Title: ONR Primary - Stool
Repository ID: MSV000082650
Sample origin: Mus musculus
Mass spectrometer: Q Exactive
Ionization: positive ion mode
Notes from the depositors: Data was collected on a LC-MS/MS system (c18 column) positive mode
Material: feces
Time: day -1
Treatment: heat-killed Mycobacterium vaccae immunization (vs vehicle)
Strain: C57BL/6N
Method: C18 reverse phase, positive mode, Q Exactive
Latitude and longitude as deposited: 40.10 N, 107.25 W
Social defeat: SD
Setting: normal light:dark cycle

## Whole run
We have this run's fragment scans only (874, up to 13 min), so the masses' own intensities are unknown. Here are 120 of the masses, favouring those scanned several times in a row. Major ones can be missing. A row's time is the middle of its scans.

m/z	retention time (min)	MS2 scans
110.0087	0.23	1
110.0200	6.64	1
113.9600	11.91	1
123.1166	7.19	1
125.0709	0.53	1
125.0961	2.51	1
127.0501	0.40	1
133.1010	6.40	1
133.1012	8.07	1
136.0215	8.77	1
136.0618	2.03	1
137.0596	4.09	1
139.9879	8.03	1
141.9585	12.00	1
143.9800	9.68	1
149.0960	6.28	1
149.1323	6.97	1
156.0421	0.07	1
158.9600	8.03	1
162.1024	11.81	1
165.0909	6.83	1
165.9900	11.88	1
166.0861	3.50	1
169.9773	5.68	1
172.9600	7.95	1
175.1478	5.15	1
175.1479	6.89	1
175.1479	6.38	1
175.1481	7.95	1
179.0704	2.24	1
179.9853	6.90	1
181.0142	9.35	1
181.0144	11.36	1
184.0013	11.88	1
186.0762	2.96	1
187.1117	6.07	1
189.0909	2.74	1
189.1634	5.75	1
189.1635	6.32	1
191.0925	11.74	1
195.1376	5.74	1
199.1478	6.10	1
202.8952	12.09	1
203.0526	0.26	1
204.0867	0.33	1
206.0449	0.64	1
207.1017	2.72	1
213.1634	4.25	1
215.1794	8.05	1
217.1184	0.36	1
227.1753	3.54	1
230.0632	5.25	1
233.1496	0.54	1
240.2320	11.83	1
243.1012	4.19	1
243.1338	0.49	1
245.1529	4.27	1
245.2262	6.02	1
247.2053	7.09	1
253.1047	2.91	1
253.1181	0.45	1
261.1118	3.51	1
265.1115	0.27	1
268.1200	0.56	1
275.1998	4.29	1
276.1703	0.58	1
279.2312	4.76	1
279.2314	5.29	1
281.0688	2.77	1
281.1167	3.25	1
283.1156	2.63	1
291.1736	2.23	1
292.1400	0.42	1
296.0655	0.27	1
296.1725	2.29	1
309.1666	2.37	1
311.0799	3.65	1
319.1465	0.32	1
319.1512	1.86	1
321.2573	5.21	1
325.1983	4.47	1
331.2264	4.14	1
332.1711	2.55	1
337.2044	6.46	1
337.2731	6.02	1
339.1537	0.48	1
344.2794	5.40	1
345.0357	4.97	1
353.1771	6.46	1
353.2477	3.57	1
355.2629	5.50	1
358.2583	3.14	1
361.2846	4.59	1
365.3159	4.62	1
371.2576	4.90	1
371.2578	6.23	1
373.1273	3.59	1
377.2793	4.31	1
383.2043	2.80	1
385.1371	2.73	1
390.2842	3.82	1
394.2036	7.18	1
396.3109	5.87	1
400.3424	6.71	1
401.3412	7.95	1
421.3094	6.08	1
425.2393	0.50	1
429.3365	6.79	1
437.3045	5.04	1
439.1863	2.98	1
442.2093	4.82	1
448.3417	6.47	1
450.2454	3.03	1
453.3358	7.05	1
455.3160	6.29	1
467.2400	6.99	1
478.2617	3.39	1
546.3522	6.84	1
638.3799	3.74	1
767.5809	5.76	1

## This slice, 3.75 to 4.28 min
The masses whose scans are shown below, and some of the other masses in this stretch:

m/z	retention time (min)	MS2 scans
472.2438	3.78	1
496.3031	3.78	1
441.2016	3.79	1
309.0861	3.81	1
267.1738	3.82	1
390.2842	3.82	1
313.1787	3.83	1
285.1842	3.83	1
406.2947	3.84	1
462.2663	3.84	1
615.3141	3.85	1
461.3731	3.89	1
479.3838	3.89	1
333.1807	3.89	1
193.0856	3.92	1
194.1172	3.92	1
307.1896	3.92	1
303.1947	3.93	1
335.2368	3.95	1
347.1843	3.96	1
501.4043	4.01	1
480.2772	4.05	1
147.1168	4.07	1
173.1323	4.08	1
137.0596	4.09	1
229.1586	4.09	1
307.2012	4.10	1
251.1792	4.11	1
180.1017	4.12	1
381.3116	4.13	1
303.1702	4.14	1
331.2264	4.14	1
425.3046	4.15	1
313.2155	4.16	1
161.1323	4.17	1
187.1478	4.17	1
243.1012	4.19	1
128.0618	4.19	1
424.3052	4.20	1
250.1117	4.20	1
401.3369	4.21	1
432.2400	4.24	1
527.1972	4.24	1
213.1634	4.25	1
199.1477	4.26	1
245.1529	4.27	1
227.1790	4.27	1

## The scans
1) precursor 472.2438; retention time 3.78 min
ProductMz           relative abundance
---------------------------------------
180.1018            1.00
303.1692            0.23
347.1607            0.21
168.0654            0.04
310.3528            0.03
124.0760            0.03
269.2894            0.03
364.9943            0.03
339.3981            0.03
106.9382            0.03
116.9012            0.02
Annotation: Tentative formulas, best first: C25H34N3O6+ 0.39. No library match.

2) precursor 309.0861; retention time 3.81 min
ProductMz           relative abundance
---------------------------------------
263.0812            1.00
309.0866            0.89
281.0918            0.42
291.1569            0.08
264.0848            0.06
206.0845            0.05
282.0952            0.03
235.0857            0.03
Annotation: Likely Flazin, O=C(O)c1cc2c([nH]c3ccccc32)c(-c2ccc(CO)o2)n1 (C17H12N2O4, [M+H]+). Confidence 0.75.
Chance of each structure for C17H12N2O4 [M+H]+: Flazin, O=C(O)c1cc2c([nH]c3ccccc32)c(-c2ccc(CO)o2)n1 0.75 | other 0.25
Peaks: 309.0866 C17H13N2O4+ (precursor) | 281.0918 C16H13N2O3+ loss of CO | 263.0812 C16H11N2O2+ loss of CH2O2

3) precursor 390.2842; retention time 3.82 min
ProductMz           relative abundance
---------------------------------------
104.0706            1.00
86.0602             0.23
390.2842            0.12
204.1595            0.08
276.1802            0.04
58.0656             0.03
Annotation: Tentative composition C20H40NO6+. Another ion of the same compound would help confirm this. Confidence 0.66.
Peaks: 390.2842 C20H40NO6+ (precursor) | 276.1802 C13H26NO5+ | 204.1595 C10H22NO3+

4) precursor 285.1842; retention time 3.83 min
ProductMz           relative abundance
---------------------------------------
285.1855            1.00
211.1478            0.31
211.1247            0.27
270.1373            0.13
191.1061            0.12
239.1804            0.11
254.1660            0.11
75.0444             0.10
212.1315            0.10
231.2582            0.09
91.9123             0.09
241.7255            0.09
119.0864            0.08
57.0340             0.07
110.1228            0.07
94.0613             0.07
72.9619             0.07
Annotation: Likely formula C19H24O2 ([M+H]+, ion C19H25O2+).

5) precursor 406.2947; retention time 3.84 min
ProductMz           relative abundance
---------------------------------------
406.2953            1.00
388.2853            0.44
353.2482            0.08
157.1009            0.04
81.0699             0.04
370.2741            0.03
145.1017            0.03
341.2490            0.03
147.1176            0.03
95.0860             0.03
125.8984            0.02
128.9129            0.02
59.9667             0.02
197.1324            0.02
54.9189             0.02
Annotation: Likely formula C24H39NO4 ([M+H]+, ion C24H40NO4+). Confidence 0.85.
Chance of each structure for C24H39NO4 [M+H]+: CC(CCC(=O)O)C1CCC2C3NC(=O)CC4CC(O)CCC4(C)C3CCC12C 0.14 | CC(CCC(=O)O)C1CCC2C3C(=NO)CC4CC(O)CCC4(C)C3CCC12C 0.10 | CC(CCC(=O)O)C1CCC2C3CCC4CC(O)CCC4(C)C3CC(=O)NC12C 0.04 | other 0.72
Peaks: 406.2953 C24H40NO4+ (precursor) | 388.2853 C24H38NO3+ loss of H2O | 370.2741 C24H36NO2+ loss of 2 H2O | 353.2482 C24H33O2+ loss of 2 H2O + NH3 | 341.2490 C23H33O2+ | 197.1324 C15H17+ | 157.1009 C12H13+ | 147.1176 C11H15+ | 145.1017 C11H13+ | 95.0860 C7H11+ | 81.0699 C6H9+

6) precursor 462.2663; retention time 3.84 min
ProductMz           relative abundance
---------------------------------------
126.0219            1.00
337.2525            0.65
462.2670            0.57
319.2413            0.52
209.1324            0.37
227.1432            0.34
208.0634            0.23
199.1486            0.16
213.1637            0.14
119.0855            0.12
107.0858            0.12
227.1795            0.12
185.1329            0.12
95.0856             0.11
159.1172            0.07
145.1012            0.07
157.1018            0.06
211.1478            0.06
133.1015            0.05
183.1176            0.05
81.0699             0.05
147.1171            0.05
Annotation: Tentative composition C26H40NO4S+. Confidence 0.64.
Peaks: 462.2670 C26H40NO4S+ (precursor) | 337.2525 C24H33O+ | 319.2413 C24H31+ | 227.1795 C17H23+ | 227.1432 C16H19O+ | 213.1637 C16H21+ | 211.1478 C16H19+ | 209.1324 C16H17+ | 208.0634 C7H14NO4S+ | 199.1486 C15H19+ | 185.1329 C14H17+ | 183.1176 C14H15+ | 159.1172 C12H15+ | 157.1018 C12H13+ | 147.1171 C11H15+ | 145.1012 C11H13+ | 133.1015 C10H13+ | 126.0219 C2H8NO3S+ | 119.0855 C9H11+ | 107.0858 C8H11+ | 95.0856 C7H11+ | 81.0699 C6H9+

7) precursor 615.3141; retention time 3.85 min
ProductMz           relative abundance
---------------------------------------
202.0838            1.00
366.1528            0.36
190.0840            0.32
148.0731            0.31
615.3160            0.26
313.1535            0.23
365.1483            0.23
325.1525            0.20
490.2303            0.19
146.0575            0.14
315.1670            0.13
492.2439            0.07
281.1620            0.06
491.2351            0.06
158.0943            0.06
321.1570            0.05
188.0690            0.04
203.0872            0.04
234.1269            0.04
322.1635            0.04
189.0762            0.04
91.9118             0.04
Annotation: Tentatively Urobilinogen, CCC1=C(C)C(Cc2[nH]c(Cc3[nH]c(CC4NC(=O)C(C)=C4CC)c(C)c3CCC(=O)O)c(CCC(=O)O)c2C)NC1=O (C33H44N4O6, [M+Na]+). Confidence 0.62.
Chance of each structure for C33H44N4O6 [M+Na]+: Urobilinogen, CCC1=C(C)C(Cc2[nH]c(Cc3[nH]c(CC4NC(=O)C(C)=C4CC)c(C)c3CCC(=O)O)c(CCC(=O)O)c2C)NC1=O 0.62 | CCC1=C(C)C(Cc2[nH]c(Cc3[nH]c(CC4NC(=O)C(CC)=C4C)c(C)c3CCC(=O)O)c(CCC(=O)O)c2C)NC1=O 0.04 | other 0.34
Peaks: 615.3160 C33H44N4NaO6+ (precursor) | 490.2303 C26H33N3NaO5+ | 366.1528 C16H22N4O6+• | 325.1525 C17H22N2NaO3+ | 234.1269 C17H16N+ | 202.0838 C10H13NNaO2+ | 190.0840 C9H13NNaO2+ | 158.0943 C9H13NNa+ | 148.0731 C7H11NNaO+ | 146.0575 C7H9NNaO+

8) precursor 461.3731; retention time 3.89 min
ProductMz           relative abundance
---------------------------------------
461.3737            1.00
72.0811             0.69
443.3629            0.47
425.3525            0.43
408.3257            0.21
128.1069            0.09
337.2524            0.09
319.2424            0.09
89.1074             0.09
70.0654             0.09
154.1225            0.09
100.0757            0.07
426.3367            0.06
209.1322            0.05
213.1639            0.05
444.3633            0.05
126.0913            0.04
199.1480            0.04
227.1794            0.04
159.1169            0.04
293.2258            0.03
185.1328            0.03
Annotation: The ion is C28H49N2O3+. Confidence 1.00.
Peaks: 461.3737 C28H49N2O3+ (precursor) | 443.3629 C28H47N2O2+ loss of H2O | 426.3367 C28H44NO2+ loss of H2O + NH3 | 425.3525 C28H45N2O+ loss of 2 H2O | 408.3257 C28H42NO+ loss of 2 H2O + NH3 | 227.1794 C17H23+ | 213.1639 C16H21+ | 209.1322 C16H17+ | 199.1480 C15H19+ | 185.1328 C14H17+ | 159.1169 C12H15+ | 154.1225 C9H16NO+ | 128.1069 C7H14NO+ | 126.0913 C7H12NO+ | 100.0757 C5H10NO+ | 89.1074 C4H13N2+ | 72.0811 C4H10N+ | 70.0654 C4H8N+

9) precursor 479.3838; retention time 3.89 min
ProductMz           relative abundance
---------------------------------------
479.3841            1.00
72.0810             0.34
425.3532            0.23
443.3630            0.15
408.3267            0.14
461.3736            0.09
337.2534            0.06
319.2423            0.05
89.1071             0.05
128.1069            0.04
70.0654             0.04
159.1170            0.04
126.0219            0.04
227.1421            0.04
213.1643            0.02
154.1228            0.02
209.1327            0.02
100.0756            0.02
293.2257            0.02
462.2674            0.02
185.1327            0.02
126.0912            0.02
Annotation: Level 3: C28H50N2O4 | [M+H]+ | Putrescine-CA or isomer | CC(CCC(=O)NCCCCN)C1CCC2C3C(O)CC4CC(O)CCC4(C)C3CC(O)C12C.
Peaks: 479.3841 C28H51N2O4+ (precursor) | 461.3736 C28H49N2O3+ loss of H2O | 443.3630 C28H47N2O2+ loss of 2 H2O | 425.3532 C28H45N2O+ loss of 3 H2O | 408.3267 C28H42NO+ | 213.1643 C16H21+ | 209.1327 C16H17+ | 185.1327 C14H17+ | 159.1170 C12H15+ | 154.1228 C9H16NO+ | 128.1069 C7H14NO+ | 126.0912 C7H12NO+ | 100.0756 C5H10NO+ | 89.1071 C4H13N2+ | 72.0810 C4H10N+

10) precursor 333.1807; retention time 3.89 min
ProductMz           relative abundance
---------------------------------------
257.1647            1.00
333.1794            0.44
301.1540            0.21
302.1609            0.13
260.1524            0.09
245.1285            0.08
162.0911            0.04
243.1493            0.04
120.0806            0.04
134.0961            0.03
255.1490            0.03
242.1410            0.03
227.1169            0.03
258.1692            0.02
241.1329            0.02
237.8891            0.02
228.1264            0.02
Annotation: Likely formula C18H24N2O4 ([M+H]+, ion C18H25N2O4+). Confidence 0.97.
Peaks: 333.1794 C18H25N2O4+ (precursor) | 301.1540 C17H21N2O3+ loss of CH4O | 257.1647 C16H21N2O+ loss of C2H4O3 | 245.1285 C14H17N2O2+ loss of C4H8O2 | 162.0911 C10H12NO+

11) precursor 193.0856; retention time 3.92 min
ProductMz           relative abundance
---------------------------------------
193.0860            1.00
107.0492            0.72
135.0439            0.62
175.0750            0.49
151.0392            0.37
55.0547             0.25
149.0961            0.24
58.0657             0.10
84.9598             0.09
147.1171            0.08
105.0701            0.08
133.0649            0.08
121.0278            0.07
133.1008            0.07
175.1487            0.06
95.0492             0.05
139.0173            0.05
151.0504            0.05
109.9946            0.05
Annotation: The ion is C11H13O3+. Confidence 1.00.
Peaks: 193.0860 C11H13O3+ (precursor) | 175.0750 C11H11O2+ loss of H2O | 151.0392 C8H7O3+ loss of C3H6 | 149.0961 C10H13O+ loss of CO2 | 135.0439 C8H7O2+ loss of C3H6O | 133.0649 C9H9O+ loss of C2H4O2 | 121.0278 C7H5O2+ loss of C4H8O | 107.0492 C7H7O+ loss of C4H6O2 | 105.0701 C8H9+ loss of C3H4O3 | 95.0492 C6H7O+ loss of C5H6O2 | 55.0547 C4H7+

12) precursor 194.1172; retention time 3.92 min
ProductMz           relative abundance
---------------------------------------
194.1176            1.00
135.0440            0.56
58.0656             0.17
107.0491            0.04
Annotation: Tentatively (4-carboxyphenyl)methyl-trimethylazanium, C[N+](C)(C)Cc1ccc(C(=O)O)cc1 (C11H16NO2, [M]+). Confidence 0.58.
Chance of each structure for C11H16NO2 [M]+: (4-carboxyphenyl)methyl-trimethylazanium, C[N+](C)(C)Cc1ccc(C(=O)O)cc1 0.58 | (3-carboxyphenyl)methyl-trimethylazanium, C[N+](C)(C)Cc1cccc(C(=O)O)c1 0.06 | other 0.36
Peaks: 194.1176 C11H16NO2+ (precursor) | 135.0440 C8H7O2+ loss of C3H9N | 107.0491 C7H7O+ loss of C4H9NO | 58.0656 C3H8N+

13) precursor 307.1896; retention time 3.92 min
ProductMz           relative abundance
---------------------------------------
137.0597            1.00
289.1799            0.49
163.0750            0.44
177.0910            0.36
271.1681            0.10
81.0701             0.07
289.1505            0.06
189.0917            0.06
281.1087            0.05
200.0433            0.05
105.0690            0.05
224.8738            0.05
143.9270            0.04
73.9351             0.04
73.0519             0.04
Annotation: The ion is C18H27O4+. Confidence 0.99.
Peaks: 289.1799 C18H25O3+ loss of H2O | 189.0917 C12H13O2+ | 177.0910 C11H13O2+ | 163.0750 C10H11O2+ | 137.0597 C8H9O2+ | 105.0690 C8H9+ | 81.0701 C6H9+

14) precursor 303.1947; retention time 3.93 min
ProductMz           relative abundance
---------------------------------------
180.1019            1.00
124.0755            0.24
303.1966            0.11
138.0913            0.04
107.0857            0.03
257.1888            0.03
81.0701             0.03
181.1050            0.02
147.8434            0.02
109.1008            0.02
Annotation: The ion is C19H27O3+. A better scan would help confirm this. Some main peaks are unassigned, so the spectrum may be mixed.

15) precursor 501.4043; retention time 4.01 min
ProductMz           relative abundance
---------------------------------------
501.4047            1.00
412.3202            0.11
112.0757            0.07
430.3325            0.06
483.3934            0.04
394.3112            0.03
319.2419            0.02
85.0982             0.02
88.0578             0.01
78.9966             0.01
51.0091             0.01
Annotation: Tentative composition C31H53N2O3+. Confidence 0.67.
Peaks: 501.4047 C31H53N2O3+ (precursor) | 483.3934 C31H51N2O2+ loss of H2O | 430.3325 C27H44NO3+ loss of C4H9N | 412.3202 C27H42NO2+ loss of C4H11NO | 112.0757 C6H10NO+

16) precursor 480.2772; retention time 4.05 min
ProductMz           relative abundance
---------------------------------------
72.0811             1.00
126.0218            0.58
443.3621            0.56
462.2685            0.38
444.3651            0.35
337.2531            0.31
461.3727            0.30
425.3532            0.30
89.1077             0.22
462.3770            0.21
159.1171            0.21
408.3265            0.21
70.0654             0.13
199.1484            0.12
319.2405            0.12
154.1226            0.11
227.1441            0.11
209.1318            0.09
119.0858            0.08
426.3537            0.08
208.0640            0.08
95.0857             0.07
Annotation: Tentative composition C26H42NO5S+. Confidence 0.80. Class: Steroids and steroid derivatives.
Peaks: 462.2685 C26H40NO4S+ loss of H2O | 337.2531 C24H33O+ | 227.1441 C16H19O+ | 209.1318 C16H17+ | 208.0640 C7H14NO4S+ | 199.1484 C15H19+ | 159.1171 C12H15+ | 154.1226 C9H16NO+ | 126.0218 C2H8NO3S+ | 119.0858 C9H11+ | 95.0857 C7H11+ | 72.0811 C4H10N+ | 70.0654 C4H8N+

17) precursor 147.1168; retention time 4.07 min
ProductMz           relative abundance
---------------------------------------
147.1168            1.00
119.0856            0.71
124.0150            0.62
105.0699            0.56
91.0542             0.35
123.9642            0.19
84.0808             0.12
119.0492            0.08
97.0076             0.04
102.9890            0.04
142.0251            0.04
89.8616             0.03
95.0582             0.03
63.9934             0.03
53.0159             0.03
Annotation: Losses from the precursor: C2H4 to 119.0856, C3H6 to 105.0699, C4H8 to 91.0542. Fragments with one fitting formula: 119.0856 C9H11+, 105.0699 C8H9+, 91.0542 C7H7+. Possible markers: 91.0542 (benzyl or tropylium). No formula scored well. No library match.

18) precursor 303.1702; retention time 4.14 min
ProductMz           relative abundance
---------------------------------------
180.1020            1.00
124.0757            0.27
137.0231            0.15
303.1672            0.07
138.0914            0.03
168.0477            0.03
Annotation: Tentative composition C17H23N2O3+. Confidence 0.53.
Peaks: 303.1672 C17H23N2O3+ (precursor) | 180.1020 C10H14NO2+ | 137.0231 C7H5O3+ | 124.0757 C7H10NO+

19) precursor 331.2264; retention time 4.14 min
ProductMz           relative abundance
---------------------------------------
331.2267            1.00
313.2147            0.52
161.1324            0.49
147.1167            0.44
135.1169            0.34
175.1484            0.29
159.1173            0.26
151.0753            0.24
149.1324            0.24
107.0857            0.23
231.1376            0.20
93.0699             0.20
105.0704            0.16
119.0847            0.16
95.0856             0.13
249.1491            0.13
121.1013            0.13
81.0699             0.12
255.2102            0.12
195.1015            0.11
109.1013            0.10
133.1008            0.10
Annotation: The ion is C21H31O3+. Confidence 0.99.
Peaks: 331.2267 C21H31O3+ (precursor) | 255.2102 C19H27+ loss of C2H4O3 | 249.1491 C15H21O3+ loss of C6H10 | 231.1376 C15H19O2+ | 195.1015 C11H15O3+ | 175.1484 C13H19+ | 161.1324 C12H17+ | 159.1173 C12H15+ | 151.0753 C9H11O2+ | 149.1324 C11H17+ | 147.1167 C11H15+ | 135.1169 C10H15+ | 133.1008 C10H13+ | 121.1013 C9H13+ | 119.0847 C9H11+ | 109.1013 C8H13+ | 107.0857 C8H11+ | 105.0704 C8H9+ | 95.0856 C7H11+ | 93.0699 C7H9+ | 81.0699 C6H9+

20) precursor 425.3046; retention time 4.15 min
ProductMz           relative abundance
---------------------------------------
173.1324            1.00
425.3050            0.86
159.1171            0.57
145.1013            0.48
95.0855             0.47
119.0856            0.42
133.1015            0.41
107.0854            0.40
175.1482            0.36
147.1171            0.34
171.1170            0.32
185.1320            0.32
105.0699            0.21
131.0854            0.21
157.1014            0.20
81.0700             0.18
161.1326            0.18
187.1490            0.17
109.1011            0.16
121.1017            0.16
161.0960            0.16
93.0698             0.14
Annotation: The ion is C28H41O3+. Confidence 1.00.
Peaks: 425.3050 C28H41O3+ (precursor) | 187.1490 C14H19+ | 185.1320 C14H17+ | 175.1482 C13H19+ | 173.1324 C13H17+ | 171.1170 C13H15+ | 161.1326 C12H17+ | 161.0960 C11H13O+ | 159.1171 C12H15+ | 157.1014 C12H13+ | 147.1171 C11H15+ | 145.1013 C11H13+ | 133.1015 C10H13+ | 131.0854 C10H11+ | 121.1017 C9H13+ | 119.0856 C9H11+ | 109.1011 C8H13+ | 107.0854 C8H11+ | 105.0699 C8H9+ | 95.0855 C7H11+ | 93.0698 C7H9+ | 81.0700 C6H9+

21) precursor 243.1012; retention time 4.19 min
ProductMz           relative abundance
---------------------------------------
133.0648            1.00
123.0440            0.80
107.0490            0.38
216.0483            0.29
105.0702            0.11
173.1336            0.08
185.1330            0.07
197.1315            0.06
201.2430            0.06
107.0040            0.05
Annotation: Likely Equol, Oc1ccc(C2COc3cc(O)ccc3C2)cc1 (C15H14O3, [M+H]+). Confidence 0.88.
Chance of each structure for C15H14O3 [M+H]+: Equol, Oc1ccc(C2COc3cc(O)ccc3C2)cc1 0.88 | other 0.12
Peaks: 133.0648 C9H9O+ | 123.0440 C7H7O2+ | 107.0490 C7H7O+ hydroxybenzyl | 105.0702 C8H9+

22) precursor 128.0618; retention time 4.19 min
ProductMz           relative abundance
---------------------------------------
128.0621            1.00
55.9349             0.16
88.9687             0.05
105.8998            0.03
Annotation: Likely inorganic or metal-containing ion. A better scan would help confirm this. Confidence 0.78.

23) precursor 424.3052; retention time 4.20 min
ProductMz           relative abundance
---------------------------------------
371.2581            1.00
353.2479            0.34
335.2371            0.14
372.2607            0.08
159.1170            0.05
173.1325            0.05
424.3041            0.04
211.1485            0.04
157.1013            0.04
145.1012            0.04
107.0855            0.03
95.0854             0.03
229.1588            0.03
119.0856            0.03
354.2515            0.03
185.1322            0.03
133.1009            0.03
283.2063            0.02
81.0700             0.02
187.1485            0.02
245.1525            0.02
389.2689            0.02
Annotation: Likely 3-Dehydrocholic acid, CC(CCC(=O)O)C1CCC2C3C(O)CC4CC(=O)CCC4(C)C3CC(O)C12C or a close isomer (C24H38O5, [M+NH4]+). Confidence 0.82.
Chance of each structure for C24H38O5 [M+NH4]+: 3-Dehydrocholic acid, CC(CCC(=O)O)C1CCC2C3C(O)CC4CC(=O)CCC4(C)C3CC(O)C12C 0.42 | 6alpha,7alpha-Dihydroxy-3-oxo-5beta-cholan-24-oic Acid, CC(CCC(=O)O)C1CCC2C3C(O)C(O)C4CC(=O)CCC4(C)C3CCC12C 0.06 | 6beta,12alpha-Dihydroxy-3-oxo-5beta-cholan-24-oic Acid, CC(CCC(=O)O)C1CCC2C3CC(O)C4CC(=O)CCC4(C)C3CC(O)C12C 0.05 | CC(CCC(=O)O)C1CCC2C3CCC4CC(O)CC(=O)C4(C)C3CC(O)C12C 0.05 | other 0.42
Peaks: 424.3041 C24H42NO5+ (precursor) | 371.2581 C24H35O3+ loss of 2 H2O + NH3 | 353.2479 C24H33O2+ | 335.2371 C24H31O+ | 173.1325 C13H17+ | 159.1170 C12H15+

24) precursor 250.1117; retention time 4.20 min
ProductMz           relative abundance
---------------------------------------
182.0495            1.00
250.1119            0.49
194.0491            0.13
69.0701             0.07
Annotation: Likely N-(3-methylbut-2-enyl)-2-methylsulfanyl-7H-purin-6-amine, CSc1nc(NCC=C(C)C)c2[nH]cnc2n1 (C11H15N5S, [M+H]+). Confidence 0.74.
Chance of each structure for C11H15N5S [M+H]+: N-(3-methylbut-2-enyl)-2-methylsulfanyl-7H-purin-6-amine, CSc1nc(NCC=C(C)C)c2[nH]cnc2n1 0.74 | other 0.26
Peaks: 250.1119 C11H16N5S+ (precursor) | 194.0491 C7H8N5S+ (piece *CNc1nc(SC)nc2nc[nH]c12) | 182.0495 C6H8N5S+ (piece *Nc1nc(SC)nc2nc[nH]c12) | 69.0701 C5H9+ (piece *CC=C(C)C)

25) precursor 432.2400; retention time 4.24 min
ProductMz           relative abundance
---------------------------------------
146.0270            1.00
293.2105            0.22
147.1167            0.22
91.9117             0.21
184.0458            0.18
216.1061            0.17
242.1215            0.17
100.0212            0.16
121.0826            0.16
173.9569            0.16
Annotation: Fragments with one fitting formula: 147.1167 C11H15+. Tentative formulas, best first: C21H38NO6S+ 0.12. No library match.

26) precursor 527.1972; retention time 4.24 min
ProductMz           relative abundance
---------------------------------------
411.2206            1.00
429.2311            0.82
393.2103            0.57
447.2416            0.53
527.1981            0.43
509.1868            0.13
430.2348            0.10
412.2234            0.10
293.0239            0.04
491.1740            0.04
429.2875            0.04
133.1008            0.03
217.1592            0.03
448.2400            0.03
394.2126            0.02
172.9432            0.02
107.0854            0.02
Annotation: Losses from the precursor: H2O to 509.1868, SO3 to 447.2416. No formula scored well. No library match.

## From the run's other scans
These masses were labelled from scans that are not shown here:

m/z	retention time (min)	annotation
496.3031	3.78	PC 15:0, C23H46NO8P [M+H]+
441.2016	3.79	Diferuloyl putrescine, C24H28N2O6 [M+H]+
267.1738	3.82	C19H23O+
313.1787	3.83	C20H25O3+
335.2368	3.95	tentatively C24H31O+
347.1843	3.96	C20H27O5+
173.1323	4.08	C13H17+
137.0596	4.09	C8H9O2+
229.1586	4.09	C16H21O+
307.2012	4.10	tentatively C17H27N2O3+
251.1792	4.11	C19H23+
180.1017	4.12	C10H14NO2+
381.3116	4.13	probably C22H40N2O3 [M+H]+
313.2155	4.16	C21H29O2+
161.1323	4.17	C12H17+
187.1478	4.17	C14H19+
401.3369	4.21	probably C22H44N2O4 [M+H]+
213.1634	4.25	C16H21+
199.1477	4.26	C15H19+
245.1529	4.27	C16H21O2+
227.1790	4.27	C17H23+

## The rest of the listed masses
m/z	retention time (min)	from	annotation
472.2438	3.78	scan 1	unlabelled
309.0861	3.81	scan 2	likely Flazin, C17H12N2O4 [M+H]+
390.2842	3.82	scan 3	tentatively C20H40NO6+
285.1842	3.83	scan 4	probably C19H24O2 [M+H]+
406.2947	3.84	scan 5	probably C24H39NO4 [M+H]+
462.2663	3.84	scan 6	tentatively C26H40NO4S+
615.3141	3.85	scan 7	tentatively Urobilinogen, C33H44N4O6 [M+Na]+
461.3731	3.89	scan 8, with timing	probably [M+H-H2O]+ of the molecule that gives 479.3838 (tentatively Putrescine-CA or an isomer)
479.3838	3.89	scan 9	tentatively Putrescine-CA or an isomer, C28H50N2O4 [M+H]+
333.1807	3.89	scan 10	probably C18H24N2O4 [M+H]+
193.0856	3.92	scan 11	C11H13O3+
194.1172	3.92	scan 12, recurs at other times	tentatively (4-carboxyphenyl)methyl-trimethylazanium, C11H16NO2 [M]+, usually a lab contaminant (perhaps background, or a peak's tail)
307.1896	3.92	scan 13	C18H27O4+
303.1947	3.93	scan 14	probably C19H27O3+ (the spectrum may be mixed)
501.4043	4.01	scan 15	tentatively C31H53N2O3+
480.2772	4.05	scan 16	tentatively C26H42NO5S+
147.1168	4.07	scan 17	unlabelled
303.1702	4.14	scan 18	tentatively C17H23N2O3+
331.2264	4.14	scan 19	C21H31O3+
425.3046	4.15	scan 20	C28H41O3+
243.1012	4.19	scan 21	likely Equol, C15H14O3 [M+H]+
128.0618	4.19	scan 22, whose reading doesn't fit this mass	unlabelled
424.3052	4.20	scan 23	likely 3-Dehydrocholic acid or an isomer, C24H38O5 [M+NH4]+
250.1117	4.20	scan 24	likely N-(3-methylbut-2-enyl)-2-methylsulfanyl-7H-purin-6-amine, C11H15N5S [M+H]+
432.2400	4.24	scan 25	unlabelled
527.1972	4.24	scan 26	unlabelled

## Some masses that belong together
- At 3.89 min, 2 masses probably come from one molecule, tentatively Putrescine-CA or an isomer (C28H50N2O4): 479.3838 [M+H]+ and 461.3731 [M+H-H2O]+.